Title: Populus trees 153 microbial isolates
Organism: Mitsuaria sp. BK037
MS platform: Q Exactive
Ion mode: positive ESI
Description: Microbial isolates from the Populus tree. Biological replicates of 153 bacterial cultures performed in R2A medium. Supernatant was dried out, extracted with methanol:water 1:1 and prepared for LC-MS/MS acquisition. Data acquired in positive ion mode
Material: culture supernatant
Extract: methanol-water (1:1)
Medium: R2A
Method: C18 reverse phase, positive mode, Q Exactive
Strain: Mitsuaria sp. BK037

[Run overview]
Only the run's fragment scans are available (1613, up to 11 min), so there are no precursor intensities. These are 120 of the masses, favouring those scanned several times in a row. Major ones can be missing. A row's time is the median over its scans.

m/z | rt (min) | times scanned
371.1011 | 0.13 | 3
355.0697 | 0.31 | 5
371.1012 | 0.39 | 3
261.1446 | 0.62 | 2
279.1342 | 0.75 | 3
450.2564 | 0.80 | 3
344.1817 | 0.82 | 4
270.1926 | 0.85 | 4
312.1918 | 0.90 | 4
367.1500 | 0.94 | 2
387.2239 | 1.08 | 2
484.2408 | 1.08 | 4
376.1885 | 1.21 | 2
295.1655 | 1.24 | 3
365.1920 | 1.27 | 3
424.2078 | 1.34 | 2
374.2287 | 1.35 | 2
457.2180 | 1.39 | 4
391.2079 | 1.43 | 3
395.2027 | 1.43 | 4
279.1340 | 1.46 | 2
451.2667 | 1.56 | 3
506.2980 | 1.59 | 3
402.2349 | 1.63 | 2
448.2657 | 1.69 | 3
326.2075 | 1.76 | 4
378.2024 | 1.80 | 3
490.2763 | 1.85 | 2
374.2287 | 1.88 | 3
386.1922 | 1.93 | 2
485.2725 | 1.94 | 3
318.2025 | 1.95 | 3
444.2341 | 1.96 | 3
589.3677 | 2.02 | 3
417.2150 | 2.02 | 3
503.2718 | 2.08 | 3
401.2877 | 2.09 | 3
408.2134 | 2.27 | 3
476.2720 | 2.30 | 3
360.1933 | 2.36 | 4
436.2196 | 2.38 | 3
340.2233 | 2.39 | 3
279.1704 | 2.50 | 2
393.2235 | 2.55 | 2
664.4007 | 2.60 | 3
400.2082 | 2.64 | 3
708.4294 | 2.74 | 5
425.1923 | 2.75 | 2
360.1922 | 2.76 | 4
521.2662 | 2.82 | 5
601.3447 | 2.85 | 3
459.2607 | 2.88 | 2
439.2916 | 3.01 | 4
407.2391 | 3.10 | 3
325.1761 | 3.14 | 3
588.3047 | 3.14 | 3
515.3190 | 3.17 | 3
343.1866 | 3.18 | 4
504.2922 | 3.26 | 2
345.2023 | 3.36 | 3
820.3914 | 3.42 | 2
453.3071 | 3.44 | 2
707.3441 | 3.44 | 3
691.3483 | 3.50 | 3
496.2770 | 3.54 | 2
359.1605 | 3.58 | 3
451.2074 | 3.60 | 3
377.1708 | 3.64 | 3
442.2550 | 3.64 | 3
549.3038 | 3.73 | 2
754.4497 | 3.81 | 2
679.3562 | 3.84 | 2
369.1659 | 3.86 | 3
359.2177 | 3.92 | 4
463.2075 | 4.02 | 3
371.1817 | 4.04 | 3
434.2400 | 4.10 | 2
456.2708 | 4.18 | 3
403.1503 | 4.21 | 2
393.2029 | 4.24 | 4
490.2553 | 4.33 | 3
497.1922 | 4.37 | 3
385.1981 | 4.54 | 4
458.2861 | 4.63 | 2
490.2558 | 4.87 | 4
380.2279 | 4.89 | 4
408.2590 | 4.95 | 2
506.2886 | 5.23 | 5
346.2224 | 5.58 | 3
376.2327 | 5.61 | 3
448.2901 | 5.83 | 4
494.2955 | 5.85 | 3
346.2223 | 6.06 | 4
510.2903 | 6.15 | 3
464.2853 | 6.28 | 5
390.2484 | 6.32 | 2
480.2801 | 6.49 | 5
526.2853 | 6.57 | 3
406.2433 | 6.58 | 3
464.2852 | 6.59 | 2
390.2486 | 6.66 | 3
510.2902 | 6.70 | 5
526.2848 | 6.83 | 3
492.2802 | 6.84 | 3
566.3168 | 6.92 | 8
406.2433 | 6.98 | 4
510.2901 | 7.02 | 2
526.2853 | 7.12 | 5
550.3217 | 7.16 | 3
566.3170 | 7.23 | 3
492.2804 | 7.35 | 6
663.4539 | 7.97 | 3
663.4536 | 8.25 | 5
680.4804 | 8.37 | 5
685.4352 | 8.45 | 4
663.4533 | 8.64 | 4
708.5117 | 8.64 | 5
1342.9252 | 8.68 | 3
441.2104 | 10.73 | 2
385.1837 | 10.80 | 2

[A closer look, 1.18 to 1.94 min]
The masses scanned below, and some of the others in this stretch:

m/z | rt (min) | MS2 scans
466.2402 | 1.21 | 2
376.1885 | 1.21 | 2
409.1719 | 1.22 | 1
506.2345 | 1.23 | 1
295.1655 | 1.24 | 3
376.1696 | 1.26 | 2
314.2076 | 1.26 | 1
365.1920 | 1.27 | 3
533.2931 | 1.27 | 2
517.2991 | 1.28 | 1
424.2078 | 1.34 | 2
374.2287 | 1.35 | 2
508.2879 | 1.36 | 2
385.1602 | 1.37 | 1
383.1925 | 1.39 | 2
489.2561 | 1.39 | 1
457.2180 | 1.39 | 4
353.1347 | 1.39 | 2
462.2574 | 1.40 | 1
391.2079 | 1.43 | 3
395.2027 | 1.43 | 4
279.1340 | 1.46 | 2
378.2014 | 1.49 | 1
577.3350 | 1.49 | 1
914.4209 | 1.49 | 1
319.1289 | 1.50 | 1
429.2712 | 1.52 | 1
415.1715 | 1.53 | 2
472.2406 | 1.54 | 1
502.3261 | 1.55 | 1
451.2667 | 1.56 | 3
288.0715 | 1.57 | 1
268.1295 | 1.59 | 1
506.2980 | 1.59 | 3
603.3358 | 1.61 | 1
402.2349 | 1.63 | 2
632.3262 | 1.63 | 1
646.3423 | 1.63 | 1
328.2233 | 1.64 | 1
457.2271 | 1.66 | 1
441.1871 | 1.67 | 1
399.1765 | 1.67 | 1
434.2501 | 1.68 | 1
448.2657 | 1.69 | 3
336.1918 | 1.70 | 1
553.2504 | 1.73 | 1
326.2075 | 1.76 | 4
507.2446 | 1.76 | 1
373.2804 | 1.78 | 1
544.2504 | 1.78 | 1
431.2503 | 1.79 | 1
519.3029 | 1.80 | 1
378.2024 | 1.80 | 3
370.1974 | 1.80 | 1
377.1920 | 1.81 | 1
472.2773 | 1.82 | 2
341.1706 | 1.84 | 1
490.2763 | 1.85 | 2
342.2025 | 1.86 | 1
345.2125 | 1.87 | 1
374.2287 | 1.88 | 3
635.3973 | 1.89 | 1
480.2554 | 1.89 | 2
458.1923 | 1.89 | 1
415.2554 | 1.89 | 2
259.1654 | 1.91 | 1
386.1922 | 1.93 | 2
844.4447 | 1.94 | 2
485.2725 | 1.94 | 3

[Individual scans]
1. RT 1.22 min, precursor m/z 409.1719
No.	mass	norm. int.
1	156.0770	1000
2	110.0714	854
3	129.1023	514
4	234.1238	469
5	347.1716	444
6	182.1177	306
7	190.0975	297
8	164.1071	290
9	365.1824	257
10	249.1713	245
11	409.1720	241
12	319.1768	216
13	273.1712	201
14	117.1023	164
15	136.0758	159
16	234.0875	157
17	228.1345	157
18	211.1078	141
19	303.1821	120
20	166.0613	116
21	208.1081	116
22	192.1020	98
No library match. Ranked ion formulas (unconfirmed): C18H25N4O7+, score 0.75. If right, neutral C18H24N4O7, [M+H]+. Under C18H25N4O7+: fragment formulas: 365.1824 C17H25N4O5+, 347.1716 C17H23N4O4+, 319.1768 C16H23N4O3+, 303.1821 C16H23N4O2+, 273.1712 C15H21N4O+, 249.1713 C13H21N4O+, 234.1238 C12H16N3O2+, 234.0875 C11H12N3O3+, 228.1345 C10H18N3O3+, 211.1078 C10H15N2O3+, 208.1081 C10H14N3O2+, 190.0975 C10H12N3O+, 182.1177 C10H16NO2+, 166.0613 C7H8N3O2+, 164.1071 C10H14NO+, 156.0770 C6H10N3O2+, 136.0758 C8H10NO+, 117.1023 C5H13N2O+, 110.0714 C5H8N3+. Losses from the precursor: CO2 to 365.1824.

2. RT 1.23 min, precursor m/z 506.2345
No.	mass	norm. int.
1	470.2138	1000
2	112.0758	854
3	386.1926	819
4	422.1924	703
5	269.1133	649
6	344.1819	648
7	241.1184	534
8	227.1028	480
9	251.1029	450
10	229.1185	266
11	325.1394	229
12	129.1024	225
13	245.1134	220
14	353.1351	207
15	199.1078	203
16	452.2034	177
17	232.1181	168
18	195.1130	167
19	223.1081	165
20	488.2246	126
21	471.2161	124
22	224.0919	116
Likely formula C21H35N3O11 ([M+H]+, ion C21H36N3O11+).
Annotated peaks:
488.2246 C21H34N3O10+ (loss of H2O)
470.2138 C21H32N3O9+ (loss of 2 H2O)
452.2034 C21H30N3O8+ (loss of 3 H2O)
422.1924 C20H28N3O7+
386.1926 C17H28N3O7+
344.1819 C15H26N3O6+
325.1394 C15H21N2O6+
269.1133 C12H17N2O5+
251.1029 C12H15N2O4+
245.1134 C10H17N2O5+
241.1184 C11H17N2O4+
232.1181 C10H18NO5+
229.1185 C10H17N2O4+
227.1028 C10H15N2O4+
224.0919 C11H14NO4+
223.1081 C11H15N2O3+
199.1078 C9H15N2O3+
195.1130 C10H15N2O2+
112.0758 C6H10NO+

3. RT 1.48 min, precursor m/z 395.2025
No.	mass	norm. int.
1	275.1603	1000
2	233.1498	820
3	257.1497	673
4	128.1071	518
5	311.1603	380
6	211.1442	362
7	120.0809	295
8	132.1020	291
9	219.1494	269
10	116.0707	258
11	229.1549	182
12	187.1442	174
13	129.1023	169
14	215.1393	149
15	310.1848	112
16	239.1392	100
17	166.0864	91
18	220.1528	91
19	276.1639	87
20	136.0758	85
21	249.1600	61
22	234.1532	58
Ion formula probably C16H31N2O9+.
Annotated peaks:
311.1603 C15H23N2O5+
275.1603 C12H23N2O5+
257.1497 C12H21N2O4+
249.1600 C14H21N2O2+
233.1498 C10H21N2O4+
229.1549 C11H21N2O3+
219.1494 C13H19N2O+
215.1393 C10H19N2O3+
211.1442 C11H19N2O2+
187.1442 C9H19N2O2+
166.0864 C9H12NO2+
136.0758 C8H10NO+
132.1020 C6H14NO2+
128.1071 C7H14NO+
116.0707 C5H10NO2+

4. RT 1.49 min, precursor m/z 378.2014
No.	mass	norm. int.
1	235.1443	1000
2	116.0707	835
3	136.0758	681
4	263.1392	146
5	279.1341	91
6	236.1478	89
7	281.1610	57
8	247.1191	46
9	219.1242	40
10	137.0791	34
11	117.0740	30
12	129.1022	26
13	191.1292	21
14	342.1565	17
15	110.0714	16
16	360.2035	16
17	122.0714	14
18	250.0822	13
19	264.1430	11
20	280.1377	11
Tentatively Tyr-Val-Pro, CC(C)C(NC(=O)C(N)Cc1ccc(O)cc1)C(=O)N1CCCC1C(=O)O or a related isomer (C19H27N3O5, [M+H]+). Likely class: Carboxylic acids and derivatives.
Annotated peaks:
279.1341 C14H19N2O4+ (loss of C5H9NO)
263.1392 C14H19N2O3+
235.1443 C13H19N2O2+
136.0758 C8H10NO+
116.0707 C5H10NO2+

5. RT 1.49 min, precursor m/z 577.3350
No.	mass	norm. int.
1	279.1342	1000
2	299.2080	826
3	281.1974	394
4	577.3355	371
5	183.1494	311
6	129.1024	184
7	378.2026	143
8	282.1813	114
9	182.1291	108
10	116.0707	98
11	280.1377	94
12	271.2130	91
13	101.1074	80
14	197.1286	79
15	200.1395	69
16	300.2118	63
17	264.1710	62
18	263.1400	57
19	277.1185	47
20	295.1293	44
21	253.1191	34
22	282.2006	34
Ion formula probably C28H45N6O7+.
Annotated peaks:
577.3355 C28H45N6O7+ (precursor)
378.2026 C19H28N3O5+
299.2080 C14H27N4O3+
282.1813 C14H24N3O3+
281.1974 C14H25N4O2+
279.1342 C14H19N2O4+
277.1185 C14H17N2O4+
271.2130 C13H27N4O2+
264.1710 C14H22N3O2+
263.1400 C14H19N2O3+
200.1395 C9H18N3O2+
197.1286 C10H17N2O2+
183.1494 C10H19N2O+
182.1291 C9H16N3O+
116.0707 C5H10NO2+
101.1074 C5H13N2+

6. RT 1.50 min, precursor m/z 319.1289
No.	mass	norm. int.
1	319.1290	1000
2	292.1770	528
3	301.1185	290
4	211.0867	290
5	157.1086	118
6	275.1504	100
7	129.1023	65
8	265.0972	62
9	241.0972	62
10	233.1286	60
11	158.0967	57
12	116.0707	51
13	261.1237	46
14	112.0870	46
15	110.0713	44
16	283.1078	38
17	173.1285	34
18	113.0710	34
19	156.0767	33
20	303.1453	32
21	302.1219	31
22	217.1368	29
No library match. No formula scored well. Losses from the precursor: H2O to 301.1185, 3 H2O to 265.0972, C3H2O3 to 233.1286. Fragments with one fitting formula: 158.0967 C11H12N+, 157.1086 C6H13N4O+, 156.0767 C6H10N3O2+, 116.0707 C5H10NO2+, 113.0710 C5H9N2O+, 112.0870 C5H10N3+, 110.0713 C5H8N3+.

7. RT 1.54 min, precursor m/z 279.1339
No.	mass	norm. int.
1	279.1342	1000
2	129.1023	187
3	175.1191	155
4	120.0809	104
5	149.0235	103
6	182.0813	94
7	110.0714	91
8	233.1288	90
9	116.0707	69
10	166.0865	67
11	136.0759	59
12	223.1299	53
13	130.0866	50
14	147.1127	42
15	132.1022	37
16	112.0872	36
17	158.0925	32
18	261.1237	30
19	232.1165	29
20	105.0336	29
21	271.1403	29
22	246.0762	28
Likely formula C14H18N2O4 ([M+H]+, ion C14H19N2O4+). Likely class: Carboxylic acids and derivatives.
Annotated peaks:
279.1342 C14H19N2O4+ (precursor)
261.1237 C14H17N2O3+ (loss of H2O)
233.1288 C13H17N2O2+ (loss of CH2O2)
182.0813 C9H12NO3+ (loss of C5H7NO)
166.0865 C9H12NO2+
149.0235 C8H5O3+
147.1127 C6H15N2O2+
136.0759 C8H10NO+
132.1022 C6H14NO2+
130.0866 C6H12NO2+
116.0707 C5H10NO2+
105.0336 C7H5O+

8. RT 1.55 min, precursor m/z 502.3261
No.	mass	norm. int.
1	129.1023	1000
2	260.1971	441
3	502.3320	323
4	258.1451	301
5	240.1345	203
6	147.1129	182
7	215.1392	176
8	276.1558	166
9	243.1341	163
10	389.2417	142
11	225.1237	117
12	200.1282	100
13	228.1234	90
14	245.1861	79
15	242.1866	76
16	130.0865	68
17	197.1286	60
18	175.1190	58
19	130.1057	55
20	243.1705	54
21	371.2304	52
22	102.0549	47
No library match. Ranked ion formulas (unconfirmed): C28H44N3O5+, score 0.16. Fragments with one fitting formula: 147.1129 C6H15N2O2+, 130.0865 C6H12NO2+.

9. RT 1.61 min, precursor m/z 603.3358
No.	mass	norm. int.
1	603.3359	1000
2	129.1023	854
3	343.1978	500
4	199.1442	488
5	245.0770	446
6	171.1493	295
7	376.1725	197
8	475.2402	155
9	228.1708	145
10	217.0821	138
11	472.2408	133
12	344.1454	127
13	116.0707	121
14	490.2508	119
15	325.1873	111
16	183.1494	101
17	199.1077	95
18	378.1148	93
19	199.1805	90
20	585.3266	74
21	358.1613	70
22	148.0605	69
Likely formula C26H46N6O10 ([M+H]+, ion C26H47N6O10+).
Annotated peaks:
603.3359 C26H47N6O10+ (precursor)
585.3266 C26H45N6O9+ (loss of H2O)
490.2508 C20H36N5O9+
475.2402 C20H35N4O9+
472.2408 C20H34N5O8+
378.1148 C13H20N3O10+
376.1725 C15H26N3O8+
358.1613 C15H24N3O7+
344.1454 C14H22N3O7+
325.1873 C15H25N4O4+
245.0770 C9H13N2O6+
228.1708 C11H22N3O2+
217.0821 C8H13N2O5+
199.1805 C11H23N2O+
199.1442 C10H19N2O2+
199.1077 C9H15N2O3+
183.1494 C10H19N2O+
171.1493 C9H19N2O+
148.0605 C5H10NO4+
116.0707 C5H10NO2+

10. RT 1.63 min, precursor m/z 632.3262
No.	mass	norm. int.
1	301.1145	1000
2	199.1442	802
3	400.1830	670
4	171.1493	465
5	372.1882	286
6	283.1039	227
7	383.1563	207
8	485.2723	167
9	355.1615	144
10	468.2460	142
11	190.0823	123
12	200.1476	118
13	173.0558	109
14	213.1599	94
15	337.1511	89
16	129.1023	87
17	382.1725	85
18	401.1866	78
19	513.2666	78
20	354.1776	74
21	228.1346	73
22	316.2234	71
Likely formula C26H45N7O11 ([M+H]+, ion C26H46N7O11+).
Annotated peaks:
513.2666 C22H37N6O8+
337.1511 C15H21N4O5+
316.2234 C15H30N3O4+
301.1145 C11H17N4O6+
283.1039 C11H15N4O5+
228.1346 C10H18N3O3+
213.1599 C11H21N2O2+
199.1442 C10H19N2O2+
190.0823 C6H12N3O4+
173.0558 C6H9N2O4+
171.1493 C9H19N2O+

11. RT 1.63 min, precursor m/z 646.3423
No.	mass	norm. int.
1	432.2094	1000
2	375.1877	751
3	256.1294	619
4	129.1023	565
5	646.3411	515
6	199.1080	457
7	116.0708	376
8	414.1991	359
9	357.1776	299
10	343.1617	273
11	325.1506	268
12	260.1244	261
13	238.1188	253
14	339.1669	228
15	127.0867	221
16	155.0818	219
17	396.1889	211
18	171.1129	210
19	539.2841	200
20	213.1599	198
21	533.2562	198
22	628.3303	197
Likely formula C27H47N7O11 ([M+H]+, ion C27H48N7O11+).
Annotated peaks:
646.3411 C27H48N7O11+ (precursor)
628.3303 C27H46N7O10+ (loss of H2O)
533.2562 C21H37N6O10+
432.2094 C17H30N5O8+
414.1991 C17H28N5O7+
396.1889 C17H26N5O6+
357.1776 C15H25N4O6+
343.1617 C14H23N4O6+
339.1669 C15H23N4O5+
260.1244 C10H18N3O5+
256.1294 C11H18N3O4+
238.1188 C11H16N3O3+
213.1599 C11H21N2O2+
199.1080 C9H15N2O3+
171.1129 C8H15N2O2+
155.0818 C7H11N2O2+
127.0867 C6H11N2O+
116.0708 C5H10NO2+

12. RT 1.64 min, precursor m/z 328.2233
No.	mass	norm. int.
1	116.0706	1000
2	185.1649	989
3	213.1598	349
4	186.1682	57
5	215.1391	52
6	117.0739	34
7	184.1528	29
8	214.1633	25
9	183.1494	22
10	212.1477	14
Likely formula C16H29N3O4 ([M+H]+, ion C16H30N3O4+). Likely class: Carboxylic acids and derivatives.
Annotated peaks:
215.1391 C10H19N2O3+
213.1598 C11H21N2O2+
185.1649 C10H21N2O+
116.0706 C5H10NO2+
Chance of each structure for C16H29N3O4 [M+H]+:
Val-Leu-Pro, CC(C)CC(NC(=O)C(N)C(C)C)C(=O)N1CCCC1C(=O)O: 0.29
Val-Ile-Pro, CCC(C)C(NC(=O)C(N)C(C)C)C(=O)N1CCCC1C(=O)O: 0.14
Ile-Val-Pro, CCC(C)C(N)C(=O)NC(C(=O)N1CCCC1C(=O)O)C(C)C: 0.06
Leu-Val-Pro, CC(C)CC(N)C(=O)NC(C(=O)N1CCCC1C(=O)O)C(C)C: 0.05
other: 0.46

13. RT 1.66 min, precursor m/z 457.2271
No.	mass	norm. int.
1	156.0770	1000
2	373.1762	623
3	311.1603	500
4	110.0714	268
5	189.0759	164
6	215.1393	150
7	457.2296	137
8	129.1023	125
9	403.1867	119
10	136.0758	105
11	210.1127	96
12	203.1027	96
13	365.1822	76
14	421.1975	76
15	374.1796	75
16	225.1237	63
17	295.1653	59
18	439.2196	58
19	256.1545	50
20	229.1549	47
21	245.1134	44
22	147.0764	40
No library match. No formula scored well. Fragments with one fitting formula: 156.0770 C6H10N3O2+, 136.0758 C8H10NO+, 110.0714 C5H8N3+. Possible markers: 110.0714 (histidine immonium).

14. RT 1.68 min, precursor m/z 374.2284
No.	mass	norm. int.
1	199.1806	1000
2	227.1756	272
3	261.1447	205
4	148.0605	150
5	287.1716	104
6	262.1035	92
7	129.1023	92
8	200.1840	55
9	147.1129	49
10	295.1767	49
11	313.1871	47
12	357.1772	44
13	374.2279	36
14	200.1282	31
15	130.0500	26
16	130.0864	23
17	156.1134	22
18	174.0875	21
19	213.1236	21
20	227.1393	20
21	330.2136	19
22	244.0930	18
Likely formula C17H31N3O6 ([M+H]+, ion C17H32N3O6+).
Annotated peaks:
374.2279 C17H32N3O6+ (precursor)
262.1035 C9H16N3O6+
261.1447 C11H21N2O5+
227.1756 C12H23N2O2+
199.1806 C11H23N2O+
148.0605 C5H10NO4+
147.1129 C6H15N2O2+
Chance of each structure for C17H31N3O6 [M+H]+:
Leu-Leu-Glu, CC(C)CC(N)C(=O)NC(CC(C)C)C(=O)NC(CCC(=O)O)C(=O)O: 0.15
Ile-Ile-Glu, CCC(C)C(N)C(=O)NC(C(=O)NC(CCC(=O)O)C(=O)O)C(C)CC: 0.06
Ile-Leu-Glu, CCC(C)C(N)C(=O)NC(CC(C)C)C(=O)NC(CCC(=O)O)C(=O)O: 0.04
Leu-Ile-Glu, CCC(C)C(NC(=O)C(N)CC(C)C)C(=O)NC(CCC(=O)O)C(=O)O: 0.03
other: 0.72

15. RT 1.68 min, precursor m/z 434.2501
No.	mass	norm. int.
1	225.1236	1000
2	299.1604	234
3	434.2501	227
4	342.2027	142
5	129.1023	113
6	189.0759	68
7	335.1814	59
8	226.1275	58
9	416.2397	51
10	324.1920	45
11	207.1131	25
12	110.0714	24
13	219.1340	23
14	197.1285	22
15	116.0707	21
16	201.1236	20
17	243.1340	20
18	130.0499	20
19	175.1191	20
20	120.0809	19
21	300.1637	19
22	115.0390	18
Ion formula probably C19H36N3O8+.
Annotated peaks:
434.2501 C19H36N3O8+ (precursor)
416.2397 C19H34N3O7+ (loss of H2O)
342.2027 C16H28N3O5+ (loss of C3H8O3)
335.1814 C14H27N2O7+ (loss of C5H9NO)
324.1920 C16H26N3O4+
299.1604 C14H23N2O5+
225.1236 C11H17N2O3+
189.0759 C8H13O5+

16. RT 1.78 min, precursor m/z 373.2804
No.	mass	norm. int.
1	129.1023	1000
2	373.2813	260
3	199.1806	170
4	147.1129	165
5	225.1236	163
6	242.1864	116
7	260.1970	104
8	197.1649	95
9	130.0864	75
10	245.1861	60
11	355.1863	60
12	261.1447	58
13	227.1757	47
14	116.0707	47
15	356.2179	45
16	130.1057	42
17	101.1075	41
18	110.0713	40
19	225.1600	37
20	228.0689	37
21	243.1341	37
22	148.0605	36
Tentatively Leu-Lys-Leu, CC(C)CC(N)C(=O)NC(CCCCN)C(=O)NC(CC(C)C)C(=O)O or a related isomer (C18H36N4O4, [M+H]+).
Annotated peaks:
373.2813 C18H37N4O4+ (precursor)
260.1970 C12H26N3O3+
245.1861 C12H25N2O3+
242.1864 C12H24N3O2+
227.1757 C12H23N2O2+
199.1806 C11H23N2O+
197.1649 C11H21N2O+
147.1129 C6H15N2O2+
130.0864 C6H12NO2+
116.0707 C5H10NO2+
101.1075 C5H13N2+

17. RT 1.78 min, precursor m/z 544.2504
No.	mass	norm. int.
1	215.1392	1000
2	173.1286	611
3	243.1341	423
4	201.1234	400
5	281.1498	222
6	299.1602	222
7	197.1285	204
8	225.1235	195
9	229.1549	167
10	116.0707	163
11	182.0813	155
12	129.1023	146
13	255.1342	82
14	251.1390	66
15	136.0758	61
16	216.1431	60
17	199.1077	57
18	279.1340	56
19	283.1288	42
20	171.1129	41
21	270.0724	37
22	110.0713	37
Ion formula probably C24H38N3O11+.
Annotated peaks:
299.1602 C14H23N2O5+
283.1288 C13H19N2O5+
281.1498 C14H21N2O4+
279.1340 C14H19N2O4+
255.1342 C12H19N2O4+
251.1390 C13H19N2O3+
243.1341 C11H19N2O4+
229.1549 C11H21N2O3+
225.1235 C11H17N2O3+
215.1392 C10H19N2O3+
201.1234 C9H17N2O3+
199.1077 C9H15N2O3+
197.1285 C10H17N2O2+
182.0813 C9H12NO3+
173.1286 C8H17N2O2+
171.1129 C8H15N2O2+
136.0758 C8H10NO+
116.0707 C5H10NO2+

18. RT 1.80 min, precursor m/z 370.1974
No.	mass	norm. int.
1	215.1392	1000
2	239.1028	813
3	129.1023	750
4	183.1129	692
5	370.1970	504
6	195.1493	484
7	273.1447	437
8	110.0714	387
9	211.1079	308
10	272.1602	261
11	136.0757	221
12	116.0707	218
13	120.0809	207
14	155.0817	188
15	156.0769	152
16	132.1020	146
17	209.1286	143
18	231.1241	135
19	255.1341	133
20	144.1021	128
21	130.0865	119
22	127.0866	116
Likely formula C17H27N3O6 ([M+H]+, ion C17H28N3O6+).
Annotated peaks:
370.1970 C17H28N3O6+ (precursor)
273.1447 C12H21N2O5+ (loss of C5H7NO)
272.1602 C12H22N3O4+ (loss of C5H6O2)
255.1341 C12H19N2O4+
239.1028 C11H15N2O4+
215.1392 C10H19N2O3+
211.1079 C10H15N2O3+
209.1286 C11H17N2O2+
195.1493 C11H19N2O+
183.1129 C9H15N2O2+
156.0769 C6H10N3O2+
155.0817 C7H11N2O2+
144.1021 C7H14NO2+
136.0757 C8H10NO+
132.1020 C6H14NO2+
130.0865 C6H12NO2+
127.0866 C6H11N2O+
116.0707 C5H10NO2+
110.0714 C5H8N3+

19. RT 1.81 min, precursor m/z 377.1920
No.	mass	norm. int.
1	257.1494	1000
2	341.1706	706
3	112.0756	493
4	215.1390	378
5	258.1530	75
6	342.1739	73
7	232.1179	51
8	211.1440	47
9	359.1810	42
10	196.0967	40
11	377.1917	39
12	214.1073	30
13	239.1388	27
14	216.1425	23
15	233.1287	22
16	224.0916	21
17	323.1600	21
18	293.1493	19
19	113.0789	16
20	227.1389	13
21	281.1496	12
Likely formula C16H28N2O8 ([M+H]+, ion C16H29N2O8+).
Annotated peaks:
377.1917 C16H29N2O8+ (precursor)
359.1810 C16H27N2O7+ (loss of H2O)
341.1706 C16H25N2O6+ (loss of 2 H2O)
257.1494 C12H21N2O4+
232.1179 C10H18NO5+
215.1390 C10H19N2O3+
211.1440 C11H19N2O2+
196.0967 C10H14NO3+
112.0756 C6H10NO+

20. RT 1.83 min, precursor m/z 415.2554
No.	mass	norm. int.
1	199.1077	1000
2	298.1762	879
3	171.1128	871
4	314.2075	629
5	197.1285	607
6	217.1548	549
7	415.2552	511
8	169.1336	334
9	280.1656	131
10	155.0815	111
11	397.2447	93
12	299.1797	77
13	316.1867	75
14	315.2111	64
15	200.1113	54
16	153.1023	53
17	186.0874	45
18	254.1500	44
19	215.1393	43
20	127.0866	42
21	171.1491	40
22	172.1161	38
Likely formula C19H34N4O6 ([M+H]+, ion C19H35N4O6+). Likely class: Polypeptides.
Annotated peaks:
415.2552 C19H35N4O6+ (precursor)
397.2447 C19H33N4O5+ (loss of H2O)
316.1867 C14H26N3O5+ (loss of C5H9NO)
314.2075 C15H28N3O4+
298.1762 C14H24N3O4+
280.1656 C14H22N3O3+
254.1500 C12H20N3O3+
217.1548 C10H21N2O3+
215.1393 C10H19N2O3+
199.1077 C9H15N2O3+
197.1285 C10H17N2O2+
186.0874 C7H12N3O3+
171.1128 C8H15N2O2+
169.1336 C9H17N2O+
155.0815 C7H11N2O2+
153.1023 C8H13N2O+
127.0866 C6H11N2O+
Chance of each structure for C19H34N4O6 [M+H]+:
CC(C)C(NC(=O)C(NC(=O)C1CCCN1C(=O)C(N)C(C)O)C(C)C)C(=O)O (in silico): 0.18
other: 0.82

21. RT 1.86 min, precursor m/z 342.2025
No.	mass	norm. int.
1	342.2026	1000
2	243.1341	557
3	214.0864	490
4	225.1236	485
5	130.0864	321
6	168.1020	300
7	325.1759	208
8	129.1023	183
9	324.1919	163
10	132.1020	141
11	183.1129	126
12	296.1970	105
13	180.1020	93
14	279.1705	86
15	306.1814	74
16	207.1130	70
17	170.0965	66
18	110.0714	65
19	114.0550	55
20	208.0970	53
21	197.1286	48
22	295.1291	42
Composition C16H28N3O5+; not identified further.
Annotated peaks:
342.2026 C16H28N3O5+ (precursor)
325.1759 C16H25N2O5+ (loss of NH3)
324.1919 C16H26N3O4+ (loss of H2O)
306.1814 C16H24N3O3+ (loss of 2 H2O)
296.1970 C15H26N3O3+ (loss of CH2O2)
279.1705 C15H23N2O3+ (loss of CH5NO2)
243.1341 C11H19N2O4+ (loss of C5H9NO)
225.1236 C11H17N2O3+
214.0864 C13H12NO2+
208.0970 C11H14NO3+
207.1130 C11H15N2O2+
197.1286 C10H17N2O2+
183.1129 C9H15N2O2+
180.1020 C10H14NO2+
170.0965 C12H12N+
168.1020 C9H14NO2+
132.1020 C6H14NO2+
130.0864 C6H12NO2+
114.0550 C5H8NO2+
110.0714 C5H8N3+

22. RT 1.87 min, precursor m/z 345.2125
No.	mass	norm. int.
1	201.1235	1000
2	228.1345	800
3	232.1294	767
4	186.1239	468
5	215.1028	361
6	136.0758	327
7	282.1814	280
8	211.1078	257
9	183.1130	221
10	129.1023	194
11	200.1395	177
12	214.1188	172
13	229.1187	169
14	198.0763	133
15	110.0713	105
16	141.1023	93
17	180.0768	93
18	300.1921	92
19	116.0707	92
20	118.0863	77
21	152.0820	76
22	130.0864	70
Likely formula C15H28N4O5 ([M+H]+, ion C15H29N4O5+).
Annotated peaks:
300.1921 C14H26N3O4+ (loss of CH3NO)
282.1814 C14H24N3O3+ (loss of CH5NO2)
232.1294 C9H18N3O4+
229.1187 C10H17N2O4+
228.1345 C10H18N3O3+
215.1028 C9H15N2O4+
214.1188 C9H16N3O3+
211.1078 C10H15N2O3+
201.1235 C9H17N2O3+
200.1395 C9H18N3O2+
198.0763 C9H12NO4+
186.1239 C8H16N3O2+
183.1130 C9H15N2O2+
180.0768 C8H10N3O2+
152.0820 C7H10N3O+
141.1023 C7H13N2O+
136.0758 C8H10NO+
130.0864 C6H12NO2+
118.0863 C5H12NO2+
116.0707 C5H10NO2+
110.0713 C5H8N3+

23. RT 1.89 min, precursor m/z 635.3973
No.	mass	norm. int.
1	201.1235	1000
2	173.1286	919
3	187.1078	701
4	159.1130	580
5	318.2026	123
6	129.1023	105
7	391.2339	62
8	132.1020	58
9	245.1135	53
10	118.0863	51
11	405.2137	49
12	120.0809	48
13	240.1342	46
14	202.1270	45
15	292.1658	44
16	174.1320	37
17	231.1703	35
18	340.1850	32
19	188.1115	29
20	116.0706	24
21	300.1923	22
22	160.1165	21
Composition C28H55N6O10+; not identified further.
Annotated peaks:
405.2137 C19H33O9+
391.2339 C19H35O8+
318.2026 C14H28N3O5+
292.1658 C15H22N3O3+
245.1135 C10H17N2O5+
240.1342 C11H18N3O3+
201.1235 C9H17N2O3+
187.1078 C8H15N2O3+
173.1286 C8H17N2O2+
159.1130 C7H15N2O2+
132.1020 C6H14NO2+
118.0863 C5H12NO2+

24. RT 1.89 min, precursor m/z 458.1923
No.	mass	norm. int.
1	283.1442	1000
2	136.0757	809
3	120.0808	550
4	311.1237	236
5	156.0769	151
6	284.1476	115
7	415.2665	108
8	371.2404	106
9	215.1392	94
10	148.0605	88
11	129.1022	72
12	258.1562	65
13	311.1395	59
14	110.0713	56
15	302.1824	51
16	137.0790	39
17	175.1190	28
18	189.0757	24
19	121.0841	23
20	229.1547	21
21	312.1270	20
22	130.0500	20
Likely formula C23H27N3O7 ([M+H]+, ion C23H28N3O7+).
Annotated peaks:
311.1395 C18H19N2O3+
311.1237 C14H19N2O6+
283.1442 C17H19N2O2+
215.1392 C10H19N2O3+
156.0769 C6H10N3O2+
148.0605 C5H10NO4+
136.0757 C8H10NO+
110.0713 C5H8N3+
Chance of each structure for C23H27N3O7 [M+H]+:
Phe-Tyr-Glu, NC(Cc1ccccc1)C(=O)NC(Cc1ccc(O)cc1)C(=O)NC(CCC(=O)O)C(=O)O: 0.47
Tyr-Phe-Glu, NC(Cc1ccc(O)cc1)C(=O)NC(Cc1ccccc1)C(=O)NC(CCC(=O)O)C(=O)O: 0.04
other: 0.49

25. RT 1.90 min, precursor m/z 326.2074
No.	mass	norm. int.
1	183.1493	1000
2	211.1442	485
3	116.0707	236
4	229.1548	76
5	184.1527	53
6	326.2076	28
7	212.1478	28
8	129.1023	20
Likely formula C16H27N3O4 ([M+H]+, ion C16H28N3O4+).
Annotated peaks:
326.2076 C16H28N3O4+ (precursor)
229.1548 C11H21N2O3+ (loss of C5H7NO)
211.1442 C11H19N2O2+
183.1493 C10H19N2O+
116.0707 C5H10NO2+
Chance of each structure for C16H27N3O4 [M+H]+:
Pro-Ile-Pro, CCC(C)C(NC(=O)C1CCCN1)C(=O)N1CCCC1C(=O)O: 0.47
Pro-Leu-Pro, CC(C)CC(NC(=O)C1CCCN1)C(=O)N1CCCC1C(=O)O: 0.14
other: 0.39

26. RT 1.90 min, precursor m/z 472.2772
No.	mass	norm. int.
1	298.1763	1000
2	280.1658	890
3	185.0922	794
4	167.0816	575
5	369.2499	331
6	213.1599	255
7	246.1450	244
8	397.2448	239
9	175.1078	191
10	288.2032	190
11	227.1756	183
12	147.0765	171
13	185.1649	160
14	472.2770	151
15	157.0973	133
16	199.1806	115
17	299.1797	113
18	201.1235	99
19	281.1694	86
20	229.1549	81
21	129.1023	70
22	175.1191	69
Likely formula C21H37N5O7 ([M+H]+, ion C21H38N5O7+).
Annotated peaks:
472.2770 C21H38N5O7+ (precursor)
397.2448 C19H33N4O5+ (loss of C2H5NO2)
369.2499 C18H33N4O4+
298.1763 C14H24N3O4+
288.2032 C12H26N5O3+
280.1658 C14H22N3O3+
246.1450 C10H20N3O4+
229.1549 C11H21N2O3+
227.1756 C12H23N2O2+
213.1599 C11H21N2O2+
201.1235 C9H17N2O3+
199.1806 C11H23N2O+
185.1649 C10H21N2O+
185.0922 C8H13N2O3+
175.1191 C6H15N4O2+
175.1078 C7H15N2O3+
167.0816 C8H11N2O2+
157.0973 C7H13N2O2+
147.0765 C5H11N2O3+

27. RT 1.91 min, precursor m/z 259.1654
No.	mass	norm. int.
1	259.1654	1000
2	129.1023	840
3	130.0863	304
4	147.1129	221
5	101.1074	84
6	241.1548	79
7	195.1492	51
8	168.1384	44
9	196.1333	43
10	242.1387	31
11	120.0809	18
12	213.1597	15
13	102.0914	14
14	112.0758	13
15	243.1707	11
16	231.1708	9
Likely formula C12H22N2O4 ([M+H]+, ion C12H23N2O4+). Likely class: Carboxylic acids and derivatives.
Annotated peaks:
259.1654 C12H23N2O4+ (precursor)
241.1548 C12H21N2O3+ (loss of H2O)
196.1333 C11H18NO2+ (loss of CH5NO2)
195.1492 C11H19N2O+ (loss of CH2O2 + H2O)
168.1384 C10H18NO+ (loss of C2H5NO3)
147.1129 C6H15N2O2+
130.0863 C6H12NO2+
101.1074 C5H13N2+

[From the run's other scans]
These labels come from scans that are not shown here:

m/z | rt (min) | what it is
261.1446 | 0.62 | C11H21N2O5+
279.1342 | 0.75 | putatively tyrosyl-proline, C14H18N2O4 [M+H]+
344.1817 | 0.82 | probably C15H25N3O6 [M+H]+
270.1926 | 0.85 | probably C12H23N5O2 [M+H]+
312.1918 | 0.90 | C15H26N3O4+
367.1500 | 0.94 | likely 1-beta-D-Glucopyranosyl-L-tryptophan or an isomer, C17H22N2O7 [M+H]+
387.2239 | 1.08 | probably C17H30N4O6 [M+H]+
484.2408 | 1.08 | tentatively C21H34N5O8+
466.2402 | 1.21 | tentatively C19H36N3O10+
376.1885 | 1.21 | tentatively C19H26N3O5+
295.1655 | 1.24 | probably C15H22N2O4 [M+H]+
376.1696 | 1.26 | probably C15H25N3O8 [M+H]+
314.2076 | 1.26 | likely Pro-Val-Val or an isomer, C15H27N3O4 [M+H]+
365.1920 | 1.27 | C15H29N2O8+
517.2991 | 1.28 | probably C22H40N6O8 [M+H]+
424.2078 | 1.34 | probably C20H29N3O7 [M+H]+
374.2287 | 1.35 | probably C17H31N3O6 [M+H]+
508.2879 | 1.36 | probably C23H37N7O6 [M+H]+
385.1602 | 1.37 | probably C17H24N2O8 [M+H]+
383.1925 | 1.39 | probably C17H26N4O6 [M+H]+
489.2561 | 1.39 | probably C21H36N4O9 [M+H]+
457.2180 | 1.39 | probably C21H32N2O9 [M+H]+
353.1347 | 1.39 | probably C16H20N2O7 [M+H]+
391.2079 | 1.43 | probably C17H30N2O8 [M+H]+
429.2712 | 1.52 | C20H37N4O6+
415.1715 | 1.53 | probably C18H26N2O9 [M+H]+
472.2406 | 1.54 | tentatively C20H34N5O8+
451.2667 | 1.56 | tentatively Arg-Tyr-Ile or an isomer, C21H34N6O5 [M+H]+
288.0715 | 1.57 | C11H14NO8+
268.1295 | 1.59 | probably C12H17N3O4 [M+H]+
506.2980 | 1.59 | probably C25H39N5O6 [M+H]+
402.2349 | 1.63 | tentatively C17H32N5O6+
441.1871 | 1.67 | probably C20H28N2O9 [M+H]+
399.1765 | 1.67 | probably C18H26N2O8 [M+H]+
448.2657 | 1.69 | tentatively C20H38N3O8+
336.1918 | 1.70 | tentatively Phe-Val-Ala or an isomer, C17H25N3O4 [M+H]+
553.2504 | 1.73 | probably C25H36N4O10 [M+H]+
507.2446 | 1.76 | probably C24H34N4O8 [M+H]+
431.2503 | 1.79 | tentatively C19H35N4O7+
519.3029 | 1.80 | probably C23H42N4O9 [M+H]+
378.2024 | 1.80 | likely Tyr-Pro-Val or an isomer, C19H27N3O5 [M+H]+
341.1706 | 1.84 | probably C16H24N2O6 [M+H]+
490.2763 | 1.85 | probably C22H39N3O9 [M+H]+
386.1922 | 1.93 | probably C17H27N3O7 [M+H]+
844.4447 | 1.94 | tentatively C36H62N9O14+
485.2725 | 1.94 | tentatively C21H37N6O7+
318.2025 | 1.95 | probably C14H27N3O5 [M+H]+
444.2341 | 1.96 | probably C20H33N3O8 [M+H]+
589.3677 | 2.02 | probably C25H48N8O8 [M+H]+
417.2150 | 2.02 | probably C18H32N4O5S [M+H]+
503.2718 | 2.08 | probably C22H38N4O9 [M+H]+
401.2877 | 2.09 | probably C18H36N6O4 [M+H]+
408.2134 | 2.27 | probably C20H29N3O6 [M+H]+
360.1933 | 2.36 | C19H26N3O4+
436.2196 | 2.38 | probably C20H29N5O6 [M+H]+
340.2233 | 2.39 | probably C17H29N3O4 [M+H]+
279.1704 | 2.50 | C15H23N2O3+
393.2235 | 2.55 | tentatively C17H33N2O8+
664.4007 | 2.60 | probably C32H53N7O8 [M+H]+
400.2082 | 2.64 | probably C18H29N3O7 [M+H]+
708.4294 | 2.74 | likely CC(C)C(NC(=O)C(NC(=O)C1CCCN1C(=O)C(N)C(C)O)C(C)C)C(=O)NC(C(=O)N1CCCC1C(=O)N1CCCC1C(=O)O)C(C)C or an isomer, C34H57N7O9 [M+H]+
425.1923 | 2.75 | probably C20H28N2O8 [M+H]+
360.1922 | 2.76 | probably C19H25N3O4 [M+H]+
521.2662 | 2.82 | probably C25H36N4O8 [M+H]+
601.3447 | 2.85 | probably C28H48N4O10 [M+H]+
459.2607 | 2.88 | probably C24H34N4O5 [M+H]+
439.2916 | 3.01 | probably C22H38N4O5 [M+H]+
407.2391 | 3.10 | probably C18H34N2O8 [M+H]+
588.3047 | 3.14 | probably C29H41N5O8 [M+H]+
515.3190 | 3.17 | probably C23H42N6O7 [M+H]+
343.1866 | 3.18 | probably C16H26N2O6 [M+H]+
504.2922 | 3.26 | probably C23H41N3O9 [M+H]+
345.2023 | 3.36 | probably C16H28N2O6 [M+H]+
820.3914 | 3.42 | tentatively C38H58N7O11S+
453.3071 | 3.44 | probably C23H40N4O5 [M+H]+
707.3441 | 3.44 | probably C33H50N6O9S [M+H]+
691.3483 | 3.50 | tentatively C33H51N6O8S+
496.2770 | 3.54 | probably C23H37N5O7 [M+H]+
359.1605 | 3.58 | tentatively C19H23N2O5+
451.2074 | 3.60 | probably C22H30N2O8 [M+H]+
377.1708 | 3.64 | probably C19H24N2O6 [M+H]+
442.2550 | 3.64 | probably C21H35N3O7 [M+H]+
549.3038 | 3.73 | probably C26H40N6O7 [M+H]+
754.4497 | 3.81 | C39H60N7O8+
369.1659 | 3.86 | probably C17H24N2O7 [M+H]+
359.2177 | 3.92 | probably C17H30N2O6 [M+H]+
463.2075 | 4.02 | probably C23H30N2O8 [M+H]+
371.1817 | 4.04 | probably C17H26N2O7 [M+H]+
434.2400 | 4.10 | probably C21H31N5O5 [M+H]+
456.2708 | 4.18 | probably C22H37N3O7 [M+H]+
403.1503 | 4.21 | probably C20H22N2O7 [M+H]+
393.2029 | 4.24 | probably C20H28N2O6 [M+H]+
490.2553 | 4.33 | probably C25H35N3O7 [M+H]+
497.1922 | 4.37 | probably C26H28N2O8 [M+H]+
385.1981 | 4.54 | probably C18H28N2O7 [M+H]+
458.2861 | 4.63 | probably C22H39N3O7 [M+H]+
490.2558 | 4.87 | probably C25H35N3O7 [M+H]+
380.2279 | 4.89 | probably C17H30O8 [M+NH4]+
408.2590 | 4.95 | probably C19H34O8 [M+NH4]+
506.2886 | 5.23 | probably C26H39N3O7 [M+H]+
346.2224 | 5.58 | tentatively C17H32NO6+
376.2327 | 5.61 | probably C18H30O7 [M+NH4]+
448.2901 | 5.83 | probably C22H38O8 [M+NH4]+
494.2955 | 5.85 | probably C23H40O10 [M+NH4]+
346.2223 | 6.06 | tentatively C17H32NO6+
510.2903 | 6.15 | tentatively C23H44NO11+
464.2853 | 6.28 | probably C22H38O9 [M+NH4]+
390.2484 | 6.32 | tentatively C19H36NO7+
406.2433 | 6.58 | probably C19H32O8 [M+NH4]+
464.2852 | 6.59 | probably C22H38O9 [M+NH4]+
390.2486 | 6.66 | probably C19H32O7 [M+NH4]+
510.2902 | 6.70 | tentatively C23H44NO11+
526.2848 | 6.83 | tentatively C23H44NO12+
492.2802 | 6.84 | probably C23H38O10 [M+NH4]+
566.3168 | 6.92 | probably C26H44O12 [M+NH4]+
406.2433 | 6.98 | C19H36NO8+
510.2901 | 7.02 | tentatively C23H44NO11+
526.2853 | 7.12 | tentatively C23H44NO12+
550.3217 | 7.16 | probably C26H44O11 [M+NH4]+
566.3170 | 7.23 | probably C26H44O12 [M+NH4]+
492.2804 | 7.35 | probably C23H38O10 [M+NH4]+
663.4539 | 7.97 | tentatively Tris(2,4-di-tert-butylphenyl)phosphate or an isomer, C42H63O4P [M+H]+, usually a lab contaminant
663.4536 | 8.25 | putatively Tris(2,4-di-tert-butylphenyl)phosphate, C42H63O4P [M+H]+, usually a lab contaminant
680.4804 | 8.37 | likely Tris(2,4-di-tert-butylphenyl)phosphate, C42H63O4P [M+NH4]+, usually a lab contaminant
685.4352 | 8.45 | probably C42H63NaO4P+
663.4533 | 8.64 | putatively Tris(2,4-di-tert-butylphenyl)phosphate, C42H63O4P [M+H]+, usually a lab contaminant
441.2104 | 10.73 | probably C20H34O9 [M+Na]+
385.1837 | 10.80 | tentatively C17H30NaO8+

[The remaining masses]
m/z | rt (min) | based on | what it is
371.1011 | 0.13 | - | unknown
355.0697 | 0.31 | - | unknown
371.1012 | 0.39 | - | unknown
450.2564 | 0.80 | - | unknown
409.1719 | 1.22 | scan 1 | unknown
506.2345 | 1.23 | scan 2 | probably C21H35N3O11 [M+H]+
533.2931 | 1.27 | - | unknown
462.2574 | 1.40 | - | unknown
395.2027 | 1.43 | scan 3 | tentatively C16H31N2O9+
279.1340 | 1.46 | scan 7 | probably C14H18N2O4 [M+H]+
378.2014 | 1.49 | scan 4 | tentatively Tyr-Val-Pro or an isomer, C19H27N3O5 [M+H]+
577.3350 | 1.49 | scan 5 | tentatively C28H45N6O7+
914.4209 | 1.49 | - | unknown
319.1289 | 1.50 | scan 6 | unknown
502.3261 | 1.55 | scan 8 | unknown
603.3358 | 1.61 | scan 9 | probably C26H46N6O10 [M+H]+
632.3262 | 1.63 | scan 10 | probably C26H45N7O11 [M+H]+
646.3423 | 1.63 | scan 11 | probably C27H47N7O11 [M+H]+
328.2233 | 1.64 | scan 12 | probably C16H29N3O4 [M+H]+
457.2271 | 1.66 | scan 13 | unknown
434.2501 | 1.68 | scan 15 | tentatively C19H36N3O8+
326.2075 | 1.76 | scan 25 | probably C16H27N3O4 [M+H]+
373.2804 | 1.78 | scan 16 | tentatively Leu-Lys-Leu or an isomer, C18H36N4O4 [M+H]+
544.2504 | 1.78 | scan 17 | tentatively C24H38N3O11+
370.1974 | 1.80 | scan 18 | probably C17H27N3O6 [M+H]+
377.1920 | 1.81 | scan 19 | probably C16H28N2O8 [M+H]+
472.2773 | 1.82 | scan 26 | probably C21H37N5O7 [M+H]+
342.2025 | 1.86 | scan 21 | C16H28N3O5+
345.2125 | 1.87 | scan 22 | probably C15H28N4O5 [M+H]+
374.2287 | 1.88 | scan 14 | probably C17H31N3O6 [M+H]+
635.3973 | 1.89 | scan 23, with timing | probably [2M+H]+ of the molecule that gives 318.2025 (C14H27N3O5)
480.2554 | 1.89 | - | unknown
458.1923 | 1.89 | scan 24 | probably C23H27N3O7 [M+H]+
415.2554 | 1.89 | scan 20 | probably C19H34N4O6 [M+H]+
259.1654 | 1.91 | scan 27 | probably C12H22N2O4 [M+H]+
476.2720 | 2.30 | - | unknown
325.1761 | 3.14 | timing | probably [M+H-H2O]+ of the molecule that gives 343.1866 (C16H26N2O6)
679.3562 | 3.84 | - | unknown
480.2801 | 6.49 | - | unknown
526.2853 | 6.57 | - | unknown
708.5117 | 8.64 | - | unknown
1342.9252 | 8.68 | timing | probably [2M+NH4]+ of the molecule that gives 663.4533 (putatively Tris(2,4-di-tert-butylphenyl)phosphate), usually a lab contaminant

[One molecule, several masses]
- At 1.95 min, 2 masses probably come from one molecule, C14H27N3O5: 318.2025 [M+H]+ and 635.3973 [2M+H]+.
- At 3.18 min, 2 masses probably come from one molecule, C16H26N2O6: 343.1866 [M+H]+ and 325.1761 [M+H-H2O]+.
- At 8.64 min, 2 masses probably come from one molecule, putatively Tris(2,4-di-tert-butylphenyl)phosphate (C42H63O4P), usually a lab contaminant: 663.4533 [M+H]+ and 1342.9252 [2M+NH4]+.